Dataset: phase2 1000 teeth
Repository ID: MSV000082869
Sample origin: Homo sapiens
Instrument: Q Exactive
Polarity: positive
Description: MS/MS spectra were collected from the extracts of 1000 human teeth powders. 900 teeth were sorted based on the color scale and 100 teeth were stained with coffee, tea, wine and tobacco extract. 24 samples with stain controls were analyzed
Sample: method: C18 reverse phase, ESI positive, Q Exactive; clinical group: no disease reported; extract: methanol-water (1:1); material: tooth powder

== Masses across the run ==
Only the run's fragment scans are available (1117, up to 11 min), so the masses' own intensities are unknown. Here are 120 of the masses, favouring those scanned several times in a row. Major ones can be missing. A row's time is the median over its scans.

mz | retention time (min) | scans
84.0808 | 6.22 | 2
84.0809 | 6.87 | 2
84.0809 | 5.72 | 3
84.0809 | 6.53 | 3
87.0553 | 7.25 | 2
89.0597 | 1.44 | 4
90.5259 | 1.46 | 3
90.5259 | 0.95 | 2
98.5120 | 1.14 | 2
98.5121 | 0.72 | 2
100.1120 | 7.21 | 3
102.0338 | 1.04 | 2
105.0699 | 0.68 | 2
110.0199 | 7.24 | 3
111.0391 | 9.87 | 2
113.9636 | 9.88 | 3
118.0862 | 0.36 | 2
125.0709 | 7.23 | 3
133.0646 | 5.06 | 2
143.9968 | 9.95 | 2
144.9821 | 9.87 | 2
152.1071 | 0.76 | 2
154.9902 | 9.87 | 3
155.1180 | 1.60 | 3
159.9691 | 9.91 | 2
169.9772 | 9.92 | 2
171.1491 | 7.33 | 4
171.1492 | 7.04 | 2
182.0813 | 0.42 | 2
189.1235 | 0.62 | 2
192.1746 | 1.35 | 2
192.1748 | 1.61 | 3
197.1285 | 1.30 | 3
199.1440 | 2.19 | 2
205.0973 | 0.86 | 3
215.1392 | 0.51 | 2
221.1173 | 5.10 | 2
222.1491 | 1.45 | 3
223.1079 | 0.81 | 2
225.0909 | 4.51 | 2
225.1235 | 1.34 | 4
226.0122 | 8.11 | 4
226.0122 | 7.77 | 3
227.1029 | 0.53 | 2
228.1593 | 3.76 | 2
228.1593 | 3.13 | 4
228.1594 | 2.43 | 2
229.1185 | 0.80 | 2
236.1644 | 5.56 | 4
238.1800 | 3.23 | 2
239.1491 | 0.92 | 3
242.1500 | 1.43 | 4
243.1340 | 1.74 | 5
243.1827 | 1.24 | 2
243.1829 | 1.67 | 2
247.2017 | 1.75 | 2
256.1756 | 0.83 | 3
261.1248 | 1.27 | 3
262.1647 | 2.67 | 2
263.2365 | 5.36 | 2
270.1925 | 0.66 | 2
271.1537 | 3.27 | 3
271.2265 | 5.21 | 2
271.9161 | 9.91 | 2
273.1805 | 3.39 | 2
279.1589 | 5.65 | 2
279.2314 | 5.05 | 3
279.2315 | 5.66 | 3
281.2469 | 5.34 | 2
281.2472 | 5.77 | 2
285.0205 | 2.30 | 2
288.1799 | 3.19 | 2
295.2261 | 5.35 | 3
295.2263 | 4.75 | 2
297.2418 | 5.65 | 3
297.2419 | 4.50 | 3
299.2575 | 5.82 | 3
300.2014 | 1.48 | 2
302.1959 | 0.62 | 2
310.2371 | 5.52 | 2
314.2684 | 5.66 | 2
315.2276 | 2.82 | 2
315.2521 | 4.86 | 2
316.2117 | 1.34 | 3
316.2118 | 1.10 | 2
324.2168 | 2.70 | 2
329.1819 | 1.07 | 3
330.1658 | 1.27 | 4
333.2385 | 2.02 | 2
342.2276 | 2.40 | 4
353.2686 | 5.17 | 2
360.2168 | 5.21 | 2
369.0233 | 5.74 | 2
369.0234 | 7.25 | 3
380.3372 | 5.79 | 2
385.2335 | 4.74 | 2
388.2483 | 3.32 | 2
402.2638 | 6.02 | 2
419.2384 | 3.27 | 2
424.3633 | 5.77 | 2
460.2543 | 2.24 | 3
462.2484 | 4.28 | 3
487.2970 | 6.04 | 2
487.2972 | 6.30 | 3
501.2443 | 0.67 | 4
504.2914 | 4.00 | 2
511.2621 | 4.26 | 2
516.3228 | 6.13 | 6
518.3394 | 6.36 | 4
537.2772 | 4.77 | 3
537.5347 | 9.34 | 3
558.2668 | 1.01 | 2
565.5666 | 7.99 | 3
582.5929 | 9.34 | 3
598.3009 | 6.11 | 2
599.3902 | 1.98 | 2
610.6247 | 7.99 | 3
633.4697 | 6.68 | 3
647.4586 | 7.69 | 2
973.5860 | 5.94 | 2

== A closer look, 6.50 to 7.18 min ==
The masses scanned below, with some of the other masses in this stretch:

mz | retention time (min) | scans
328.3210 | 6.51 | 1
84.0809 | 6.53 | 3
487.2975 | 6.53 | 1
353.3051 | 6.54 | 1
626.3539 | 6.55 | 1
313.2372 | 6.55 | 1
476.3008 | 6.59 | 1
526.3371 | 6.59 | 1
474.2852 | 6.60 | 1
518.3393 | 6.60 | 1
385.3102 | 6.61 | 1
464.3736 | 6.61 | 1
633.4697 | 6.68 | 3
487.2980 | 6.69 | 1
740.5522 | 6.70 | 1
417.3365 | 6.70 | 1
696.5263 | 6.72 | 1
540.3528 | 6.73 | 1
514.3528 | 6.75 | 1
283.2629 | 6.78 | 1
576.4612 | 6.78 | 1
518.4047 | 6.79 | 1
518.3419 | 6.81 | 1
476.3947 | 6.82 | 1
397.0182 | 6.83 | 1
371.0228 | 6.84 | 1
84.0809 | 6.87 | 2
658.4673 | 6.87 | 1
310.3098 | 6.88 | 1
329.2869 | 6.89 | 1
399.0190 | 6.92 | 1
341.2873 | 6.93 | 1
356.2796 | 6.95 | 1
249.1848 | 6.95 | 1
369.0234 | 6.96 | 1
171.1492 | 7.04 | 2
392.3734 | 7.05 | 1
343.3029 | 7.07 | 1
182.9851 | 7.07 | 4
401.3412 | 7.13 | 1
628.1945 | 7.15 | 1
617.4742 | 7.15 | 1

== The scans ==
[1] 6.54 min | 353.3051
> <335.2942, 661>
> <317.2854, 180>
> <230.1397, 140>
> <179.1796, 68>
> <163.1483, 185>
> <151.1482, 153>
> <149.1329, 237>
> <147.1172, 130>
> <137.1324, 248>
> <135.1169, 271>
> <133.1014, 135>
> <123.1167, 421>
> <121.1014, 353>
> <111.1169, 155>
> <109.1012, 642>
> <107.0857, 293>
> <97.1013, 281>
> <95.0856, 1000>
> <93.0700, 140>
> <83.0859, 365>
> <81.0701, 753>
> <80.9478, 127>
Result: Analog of FA 20:2; mass difference +44.0262, +C2H4O. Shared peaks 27, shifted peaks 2. So [M+H]+ of C22H40O3. The formula is firmer than the structure.
Fragment ions: 81.0701 C6H9+; 83.0859 C6H11+; 93.0700 C7H9+; 95.0856 C7H11+; 97.1013 C7H13+; 107.0857 C8H11+; 109.1012 C8H13+; 111.1169 C8H15+; 121.1014 C9H13+; 123.1167 C9H15+; 133.1014 C10H13+; 135.1169 C10H15+; 137.1324 C10H17+; 147.1172 C11H15+; 149.1329 C11H17+; 151.1482 C11H19+; 163.1483 C12H19+; 317.2854 C22H37O+; 335.2942 C22H39O2+

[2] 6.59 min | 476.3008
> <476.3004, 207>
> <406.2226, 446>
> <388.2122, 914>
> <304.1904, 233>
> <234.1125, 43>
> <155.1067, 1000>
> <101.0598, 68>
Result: Ion formula C27H42NO6+; adduct and structure open. Confidence 0.96. Likely class: Benzene and substituted derivatives.
Fragment ions: 101.0598 C5H9O2+; 155.1067 C9H15O2+; 234.1125 C13H16NO3+; 304.1904 C18H26NO3+; 388.2122 C22H30NO5+; 406.2226 C22H32NO6+; 476.3004 precursor

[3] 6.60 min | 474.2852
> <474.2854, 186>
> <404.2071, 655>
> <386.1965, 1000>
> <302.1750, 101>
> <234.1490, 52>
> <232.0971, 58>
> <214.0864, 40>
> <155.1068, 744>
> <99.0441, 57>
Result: Best ion formula, uncertain: C27H40NO6+. Confidence 0.63.
Fragment ions: 99.0441 C5H7O2+; 155.1068 C9H15O2+; 214.0864 C13H12NO2+; 232.0971 C13H14NO3+; 234.1490 C14H20NO2+; 302.1750 C18H24NO3+; 386.1965 C22H28NO5+; 404.2071 C22H30NO6+; 474.2854 precursor

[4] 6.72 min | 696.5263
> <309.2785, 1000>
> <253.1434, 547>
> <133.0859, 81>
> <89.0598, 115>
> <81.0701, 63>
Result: [M+NH4]+ of C36H70O11; a weak lead is CCCCCCCCC=CCCCCCCCC(=O)OCCOCCOCCOCCOCCOCCOCCOCCOCCO or something close to it. Confidence 0.61. Likely class: Fatty Acyls.
Fragment ions: 81.0701 C6H9+; 89.0598 C4H9O2+; 133.0859 C6H13O3+; 253.1434 C14H21O4+; 309.2785 C20H37O2+

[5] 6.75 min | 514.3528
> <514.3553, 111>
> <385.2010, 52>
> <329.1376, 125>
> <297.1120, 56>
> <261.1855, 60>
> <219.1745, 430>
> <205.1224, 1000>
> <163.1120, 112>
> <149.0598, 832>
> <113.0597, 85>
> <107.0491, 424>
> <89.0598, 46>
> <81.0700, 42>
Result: Ion C31H48NO5+, likely [M+NH4]+ of C31H44O5; structure open. Confidence 0.88.
Fragment ions: 81.0700 C6H9+; 107.0491 C7H7O+; 113.0597 C6H9O2+; 149.0598 C9H9O2+; 163.1120 C11H15O+; 205.1224 C13H17O2+; 219.1745 C15H23O+; 261.1855 C17H25O2+; 329.1376 C19H21O5+; 385.2010 C23H29O5+; 514.3553 precursor
Structure candidates for C31H44O5 [M+NH4]+, most likely first: Cc1cc(CCC(=O)O)cc(C(C)(C)C)c1OC(=O)CCc1cc(C(C)(C)C)c(O)c(C(C)(C)C)c1: 15%; not listed: 85%

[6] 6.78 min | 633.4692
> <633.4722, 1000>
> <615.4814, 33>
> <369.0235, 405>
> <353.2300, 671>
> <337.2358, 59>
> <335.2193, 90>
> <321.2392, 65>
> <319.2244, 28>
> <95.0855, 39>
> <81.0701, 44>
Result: Ion C36H66NaO7+, likely [M+Na]+ of C36H66O7; structure open. Confidence 0.85.
Fragment ions: 81.0701 C6H9+; 95.0855 C7H11+; 319.2244 C18H32NaO3+; 321.2392 C18H34NaO3+; 335.2193 C18H32NaO4+; 337.2358 C18H34NaO4+; 353.2300 C18H34NaO5+; 633.4722 precursor
Structure candidates for C36H66O7 [M+Na]+, most likely first: CCCCCCC(O)CC=CCCCCCCCC(=O)OOOC(=O)CCCCCCCC=CCC(O)CCCCCC: 16%; CCCCCC=CCC(O)C(O)CCCCCCCC(=O)OOC(=O)CCCCCCCC=CCC(O)CCCCCC (in silico): 14%; not listed: 70%

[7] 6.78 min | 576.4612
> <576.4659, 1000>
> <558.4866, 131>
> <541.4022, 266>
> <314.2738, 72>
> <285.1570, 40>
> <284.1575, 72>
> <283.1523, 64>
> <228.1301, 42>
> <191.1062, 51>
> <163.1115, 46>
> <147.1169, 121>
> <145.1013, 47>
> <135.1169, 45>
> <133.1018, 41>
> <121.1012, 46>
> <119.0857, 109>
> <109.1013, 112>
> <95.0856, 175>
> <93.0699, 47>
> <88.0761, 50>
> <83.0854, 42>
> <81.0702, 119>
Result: Fragments with one fitting formula: 147.1169 C11H15+, 145.1013 C11H13+, 135.1169 C10H15+, 133.1018 C10H13+, 121.1012 C9H13+, 119.0857 C9H11+, 109.1013 C8H13+, 95.0856 C7H11+, 93.0699 C7H9+, 88.0761 C4H10NO+, 83.0854 C6H11+, 81.0702 C6H9+.

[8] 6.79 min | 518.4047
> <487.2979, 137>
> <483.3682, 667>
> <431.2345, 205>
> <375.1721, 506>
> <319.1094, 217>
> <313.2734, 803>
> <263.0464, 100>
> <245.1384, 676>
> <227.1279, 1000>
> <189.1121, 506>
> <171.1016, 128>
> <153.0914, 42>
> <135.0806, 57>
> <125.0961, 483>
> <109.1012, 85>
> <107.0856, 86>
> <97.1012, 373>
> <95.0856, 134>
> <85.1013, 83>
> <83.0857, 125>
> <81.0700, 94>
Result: Best ion formula, uncertain: C28H56NO7+.
Fragment ions: 81.0700 C6H9+; 83.0857 C6H11+; 85.1013 C6H13+; 95.0856 C7H11+; 97.1012 C7H13+; 107.0856 C8H11+; 109.1012 C8H13+; 125.0961 C8H13O+; 135.0806 C9H11O+; 153.0914 C9H13O2+; 171.1016 C9H15O3+; 189.1121 C9H17O4+; 227.1279 C12H19O4+; 245.1384 C12H21O5+; 313.2734 C19H37O3+; 483.3682 C28H51O6+

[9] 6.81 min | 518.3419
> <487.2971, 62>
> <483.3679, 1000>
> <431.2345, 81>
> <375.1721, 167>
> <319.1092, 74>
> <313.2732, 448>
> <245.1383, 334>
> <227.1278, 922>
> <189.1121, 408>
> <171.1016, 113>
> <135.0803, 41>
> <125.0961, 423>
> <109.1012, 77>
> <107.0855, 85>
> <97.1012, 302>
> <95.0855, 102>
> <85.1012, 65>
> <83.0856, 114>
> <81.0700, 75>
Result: Fragments with one fitting formula: 171.1016 C9H15O3+, 125.0961 C8H13O+, 109.1012 C8H13+, 107.0855 C8H11+, 97.1012 C7H13+, 95.0855 C7H11+, 85.1012 C6H13+, 83.0856 C6H11+, 81.0700 C6H9+.

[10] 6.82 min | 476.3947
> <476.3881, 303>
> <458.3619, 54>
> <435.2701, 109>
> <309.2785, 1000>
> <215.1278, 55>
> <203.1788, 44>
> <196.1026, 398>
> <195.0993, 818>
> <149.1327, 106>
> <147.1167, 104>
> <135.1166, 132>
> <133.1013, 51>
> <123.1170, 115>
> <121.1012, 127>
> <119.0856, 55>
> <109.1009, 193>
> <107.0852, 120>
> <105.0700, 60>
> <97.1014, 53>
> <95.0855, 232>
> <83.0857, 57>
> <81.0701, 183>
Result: Best ion formula, uncertain: C26H54NO6+. This scan alone may not settle the call. Some main peaks are unassigned, so the spectrum may be mixed.

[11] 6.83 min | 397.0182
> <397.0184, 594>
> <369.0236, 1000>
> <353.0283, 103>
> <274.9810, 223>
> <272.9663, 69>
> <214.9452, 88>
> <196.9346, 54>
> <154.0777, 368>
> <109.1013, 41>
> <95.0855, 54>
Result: Precursor loses CO to 369.0236, CO2 to 353.0283. Fragments with one fitting formula: 95.0855 C7H11+. Formula candidates: C19H14BrN2O3+, score 0.31.

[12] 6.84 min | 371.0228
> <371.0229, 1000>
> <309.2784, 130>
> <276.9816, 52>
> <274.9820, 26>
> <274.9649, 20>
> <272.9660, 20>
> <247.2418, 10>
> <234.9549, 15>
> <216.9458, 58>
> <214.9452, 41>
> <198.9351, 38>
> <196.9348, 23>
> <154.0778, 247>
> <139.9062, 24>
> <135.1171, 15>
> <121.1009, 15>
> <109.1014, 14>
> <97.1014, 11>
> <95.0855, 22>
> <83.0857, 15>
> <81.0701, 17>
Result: Fragments with one fitting formula: 135.1171 C10H15+, 121.1009 C9H13+, 109.1014 C8H13+, 95.0855 C7H11+, 83.0857 C6H11+, 81.0701 C6H9+.

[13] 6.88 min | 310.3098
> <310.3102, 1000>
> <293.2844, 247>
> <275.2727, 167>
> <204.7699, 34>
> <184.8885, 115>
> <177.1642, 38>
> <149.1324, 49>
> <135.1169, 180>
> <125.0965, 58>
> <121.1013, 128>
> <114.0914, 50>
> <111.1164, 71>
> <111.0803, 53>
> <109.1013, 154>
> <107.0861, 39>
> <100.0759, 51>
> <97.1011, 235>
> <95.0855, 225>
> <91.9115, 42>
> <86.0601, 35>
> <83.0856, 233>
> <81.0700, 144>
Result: Ion C20H40NO+, likely [M+H]+ of C20H39NO; structure open. Confidence 0.83.
Fragment ions: 81.0700 C6H9+; 83.0856 C6H11+; 86.0601 C4H8NO+; 95.0855 C7H11+; 97.1011 C7H13+; 100.0759 C5H10NO+; 107.0861 C8H11+; 109.1013 C8H13+; 111.0803 C7H11O+; 111.1164 C8H15+; 114.0914 C6H12NO+; 121.1013 C9H13+; 125.0965 C8H13O+; 135.1169 C10H15+; 149.1324 C11H17+; 275.2727 C20H35+; 293.2844 C20H37O+; 310.3102 precursor

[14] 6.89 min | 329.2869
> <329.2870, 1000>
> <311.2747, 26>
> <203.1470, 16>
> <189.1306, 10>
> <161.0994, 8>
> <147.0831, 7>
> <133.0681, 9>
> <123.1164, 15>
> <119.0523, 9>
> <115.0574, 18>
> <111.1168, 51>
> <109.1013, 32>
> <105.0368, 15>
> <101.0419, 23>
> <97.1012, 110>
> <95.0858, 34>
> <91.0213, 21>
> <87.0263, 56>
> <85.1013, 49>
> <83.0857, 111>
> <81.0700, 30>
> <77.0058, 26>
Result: Ion C20H41OS+, likely [M+H]+ of C20H40OS; structure open. Confidence 0.75.
Fragment ions: 77.0058 C2H5OS+; 81.0700 C6H9+; 83.0857 C6H11+; 85.1013 C6H13+; 87.0263 C4H7S+; 91.0213 C3H7OS+; 95.0858 C7H11+; 97.1012 C7H13+; 101.0419 C5H9S+; 105.0368 C4H9OS+; 109.1013 C8H13+; 111.1168 C8H15+; 115.0574 C6H11S+; 119.0523 C5H11OS+; 123.1164 C9H15+; 133.0681 C6H13OS+; 147.0831 C7H15OS+; 161.0994 C8H17OS+; 189.1306 C10H21OS+; 203.1470 C11H23OS+; 329.2870 precursor

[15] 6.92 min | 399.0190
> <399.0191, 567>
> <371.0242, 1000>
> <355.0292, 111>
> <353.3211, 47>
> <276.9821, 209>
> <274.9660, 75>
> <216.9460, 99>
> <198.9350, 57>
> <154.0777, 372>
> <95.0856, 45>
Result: Precursor loses CO to 371.0242, CO2 to 355.0292. Formula candidates: C15H16BrN2O6+, score 0.13.

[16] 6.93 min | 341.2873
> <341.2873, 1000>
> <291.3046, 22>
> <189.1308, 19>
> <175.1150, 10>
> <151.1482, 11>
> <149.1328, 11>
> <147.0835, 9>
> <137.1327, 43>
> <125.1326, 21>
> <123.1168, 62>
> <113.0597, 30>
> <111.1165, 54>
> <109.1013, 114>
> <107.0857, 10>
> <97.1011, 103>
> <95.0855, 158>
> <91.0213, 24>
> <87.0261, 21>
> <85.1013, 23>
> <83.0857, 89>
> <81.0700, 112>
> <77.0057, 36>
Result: Fragments with one fitting formula: 151.1482 C11H19+, 137.1327 C10H17+, 125.1326 C9H17+, 123.1168 C9H15+, 113.0597 C6H9O2+, 111.1165 C8H15+, 109.1013 C8H13+, 107.0857 C8H11+, 97.1011 C7H13+, 95.0855 C7H11+, 85.1013 C6H13+, 83.0857 C6H11+, 81.0700 C6H9+. Formula candidates: C21H41OS+, score 0.39.

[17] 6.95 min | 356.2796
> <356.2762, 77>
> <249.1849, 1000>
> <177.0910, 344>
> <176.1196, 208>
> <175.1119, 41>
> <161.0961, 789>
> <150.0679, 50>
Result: Best ion formula, uncertain: C20H38NO4+. Confidence 0.78.
Fragment ions: 161.0961 C11H13O+; 175.1119 C12H15O+; 176.1196 C12H16O+•; 177.0910 C11H13O2+; 356.2762 precursor

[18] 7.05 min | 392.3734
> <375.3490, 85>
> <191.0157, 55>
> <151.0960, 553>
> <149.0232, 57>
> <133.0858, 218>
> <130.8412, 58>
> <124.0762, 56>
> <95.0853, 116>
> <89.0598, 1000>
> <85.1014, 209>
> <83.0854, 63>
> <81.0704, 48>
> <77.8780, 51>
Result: Likely 2-[2-(2-hexadecoxyethoxy)ethoxy]ethanol, CCCCCCCCCCCCCCCCOCCOCCOCCO or a close isomer (C22H46O4, [M+NH4]+). Confidence 0.70. Likely class: Organooxygen compounds.
Fragment ions: 81.0704 C6H9+; 83.0854 C6H11+; 85.1014 C6H13+; 95.0853 C7H11+; 151.0960 C6H15O4+

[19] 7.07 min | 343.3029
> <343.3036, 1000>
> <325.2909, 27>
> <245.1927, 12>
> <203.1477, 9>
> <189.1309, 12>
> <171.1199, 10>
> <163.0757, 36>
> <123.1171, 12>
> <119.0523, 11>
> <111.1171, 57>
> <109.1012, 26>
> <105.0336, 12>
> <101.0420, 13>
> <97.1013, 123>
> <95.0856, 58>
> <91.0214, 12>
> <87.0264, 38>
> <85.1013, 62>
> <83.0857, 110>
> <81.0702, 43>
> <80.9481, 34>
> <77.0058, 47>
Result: Formula candidates: C21H43OS+, score 0.50. The first would be C21H42OS as [M+H]+. Under C21H43OS+: fragment formulas: 245.1927 C14H29OS+, 189.1309 C10H21OS+, 171.1199 C10H19S+, 123.1171 C9H15+, 119.0523 C5H11OS+, 111.1171 C8H15+, 109.1012 C8H13+, 101.0420 C5H9S+, 97.1013 C7H13+, 95.0856 C7H11+, 91.0214 C3H7OS+, 87.0264 C4H7S+, 85.1013 C6H13+, 83.0857 C6H11+, 81.0702 C6H9+, 77.0058 C2H5OS+.

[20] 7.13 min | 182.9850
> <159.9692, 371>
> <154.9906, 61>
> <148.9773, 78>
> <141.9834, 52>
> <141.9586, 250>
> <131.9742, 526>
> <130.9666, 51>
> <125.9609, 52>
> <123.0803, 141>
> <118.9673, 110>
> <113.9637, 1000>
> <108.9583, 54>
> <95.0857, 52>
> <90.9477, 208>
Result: Reads as inorganic or metal-containing ion. Confidence 0.80.

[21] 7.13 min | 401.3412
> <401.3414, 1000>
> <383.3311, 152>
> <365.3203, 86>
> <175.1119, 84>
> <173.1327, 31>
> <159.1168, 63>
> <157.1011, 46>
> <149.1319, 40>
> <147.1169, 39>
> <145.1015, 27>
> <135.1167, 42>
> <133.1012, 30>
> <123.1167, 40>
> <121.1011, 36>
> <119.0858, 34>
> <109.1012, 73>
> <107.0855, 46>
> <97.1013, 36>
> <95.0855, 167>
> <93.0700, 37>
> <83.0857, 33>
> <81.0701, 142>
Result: Likely 7-Oxocholesterol, CC(C)CCCC(C)C1CCC2C3C(=O)C=C4CC(O)CCC4(C)C3CCC12C or a close isomer (C27H44O2, [M+H]+). Confidence 0.77. Likely class: Steroids and steroid derivatives.
Fragment ions: 81.0701 C6H9+; 83.0857 C6H11+; 93.0700 C7H9+; 95.0855 C7H11+; 97.1013 C7H13+; 107.0855 C8H11+; 109.1012 C8H13+; 119.0858 C9H11+; 121.1011 C9H13+; 123.1167 C9H15+; 133.1012 C10H13+; 135.1167 C10H15+; 145.1015 C11H13+; 147.1169 C11H15+; 149.1319 C11H17+; 157.1011 C12H13+; 159.1168 C12H15+; 173.1327 C13H17+; 175.1119 C12H15O+; 365.3203 C27H41+; 383.3311 C27H43O+; 401.3414 precursor
Structure candidates for C27H44O2 [M+H]+, most likely first: 7-Oxocholesterol, CC(C)CCCC(C)C1CCC2C3C(=O)C=C4CC(O)CCC4(C)C3CCC12C: 35%; CC(C)CCCC(C)C1CCC2C3C(=O)C4OC45CCCCC5(C)C3CCC12C: 6%; CC(C)CCCC(C)C1CCC2C3C(C=O)=C4CC(O)CCC4(C)C3CCC12C: 4%; CC(C)CCCC(C)C1CCC2C3C(=O)C=C4CCCC(O)C4(C)C3CCC12C: 4%; CC(C)CCCC(C)C1CCC2C3=C(CCC21C)C1(C)CCC(O)CC1C(=O)C3 (in silico): 3%; not listed: 48%

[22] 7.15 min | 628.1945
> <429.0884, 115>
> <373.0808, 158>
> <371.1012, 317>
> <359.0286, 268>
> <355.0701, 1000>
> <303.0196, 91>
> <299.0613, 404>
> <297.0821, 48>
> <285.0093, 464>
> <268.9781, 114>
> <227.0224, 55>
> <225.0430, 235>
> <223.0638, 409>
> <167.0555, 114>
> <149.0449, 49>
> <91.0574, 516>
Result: Reads as siloxane background ion. Confidence 0.95.

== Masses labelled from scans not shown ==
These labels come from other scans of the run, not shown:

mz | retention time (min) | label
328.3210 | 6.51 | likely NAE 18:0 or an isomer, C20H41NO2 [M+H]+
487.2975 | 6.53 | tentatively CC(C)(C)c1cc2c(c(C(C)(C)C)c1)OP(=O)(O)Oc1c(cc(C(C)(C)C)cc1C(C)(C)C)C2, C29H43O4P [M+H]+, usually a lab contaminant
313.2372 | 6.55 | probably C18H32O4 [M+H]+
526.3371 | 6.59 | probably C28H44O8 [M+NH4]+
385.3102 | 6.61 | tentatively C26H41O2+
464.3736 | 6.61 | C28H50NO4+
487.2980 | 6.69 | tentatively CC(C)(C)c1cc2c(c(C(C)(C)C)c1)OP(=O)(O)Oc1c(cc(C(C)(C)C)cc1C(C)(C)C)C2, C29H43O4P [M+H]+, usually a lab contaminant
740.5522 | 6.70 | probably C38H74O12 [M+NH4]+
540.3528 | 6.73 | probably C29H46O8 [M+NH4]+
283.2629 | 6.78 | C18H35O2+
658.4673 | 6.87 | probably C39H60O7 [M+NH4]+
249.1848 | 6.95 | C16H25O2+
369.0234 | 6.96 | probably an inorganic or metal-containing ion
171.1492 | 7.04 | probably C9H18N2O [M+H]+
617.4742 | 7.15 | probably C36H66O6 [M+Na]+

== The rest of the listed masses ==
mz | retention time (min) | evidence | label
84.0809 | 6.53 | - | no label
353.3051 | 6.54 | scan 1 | probably C22H40O3 [M+H]+
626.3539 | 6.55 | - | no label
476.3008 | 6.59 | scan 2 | C27H42NO6+
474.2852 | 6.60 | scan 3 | tentatively C27H40NO6+
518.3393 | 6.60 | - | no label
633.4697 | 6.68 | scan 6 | probably C36H66O7 [M+Na]+
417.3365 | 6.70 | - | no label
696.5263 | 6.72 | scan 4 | tentatively CCCCCCCCC=CCCCCCCCC(=O)OCCOCCOCCOCCOCCOCCOCCOCCOCCO or an isomer, C36H70O11 [M+NH4]+, usually a lab contaminant
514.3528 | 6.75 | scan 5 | probably C31H44O5 [M+NH4]+
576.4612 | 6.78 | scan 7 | no label
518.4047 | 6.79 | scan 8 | tentatively C28H56NO7+
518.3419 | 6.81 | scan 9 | no label
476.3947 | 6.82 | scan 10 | tentatively C26H54NO6+ (the spectrum may be mixed)
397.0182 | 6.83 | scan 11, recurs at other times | no label (perhaps background, or a peak's tail)
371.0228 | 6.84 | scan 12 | no label
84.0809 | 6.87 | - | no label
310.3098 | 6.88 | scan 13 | probably C20H39NO [M+H]+
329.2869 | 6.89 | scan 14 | probably C20H40OS [M+H]+
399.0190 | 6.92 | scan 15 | no label
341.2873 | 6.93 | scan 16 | no label
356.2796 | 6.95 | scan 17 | tentatively C20H38NO4+
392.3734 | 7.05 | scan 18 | likely 2-[2-(2-hexadecoxyethoxy)ethoxy]ethanol or an isomer, C22H46O4 [M+NH4]+, usually a lab contaminant
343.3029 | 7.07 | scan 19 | no label
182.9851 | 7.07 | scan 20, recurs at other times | probably an inorganic or metal-containing ion (perhaps background, or a peak's tail)
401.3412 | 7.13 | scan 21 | likely 7-Oxocholesterol or an isomer, C27H44O2 [M+H]+
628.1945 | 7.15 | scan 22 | probably a siloxane background ion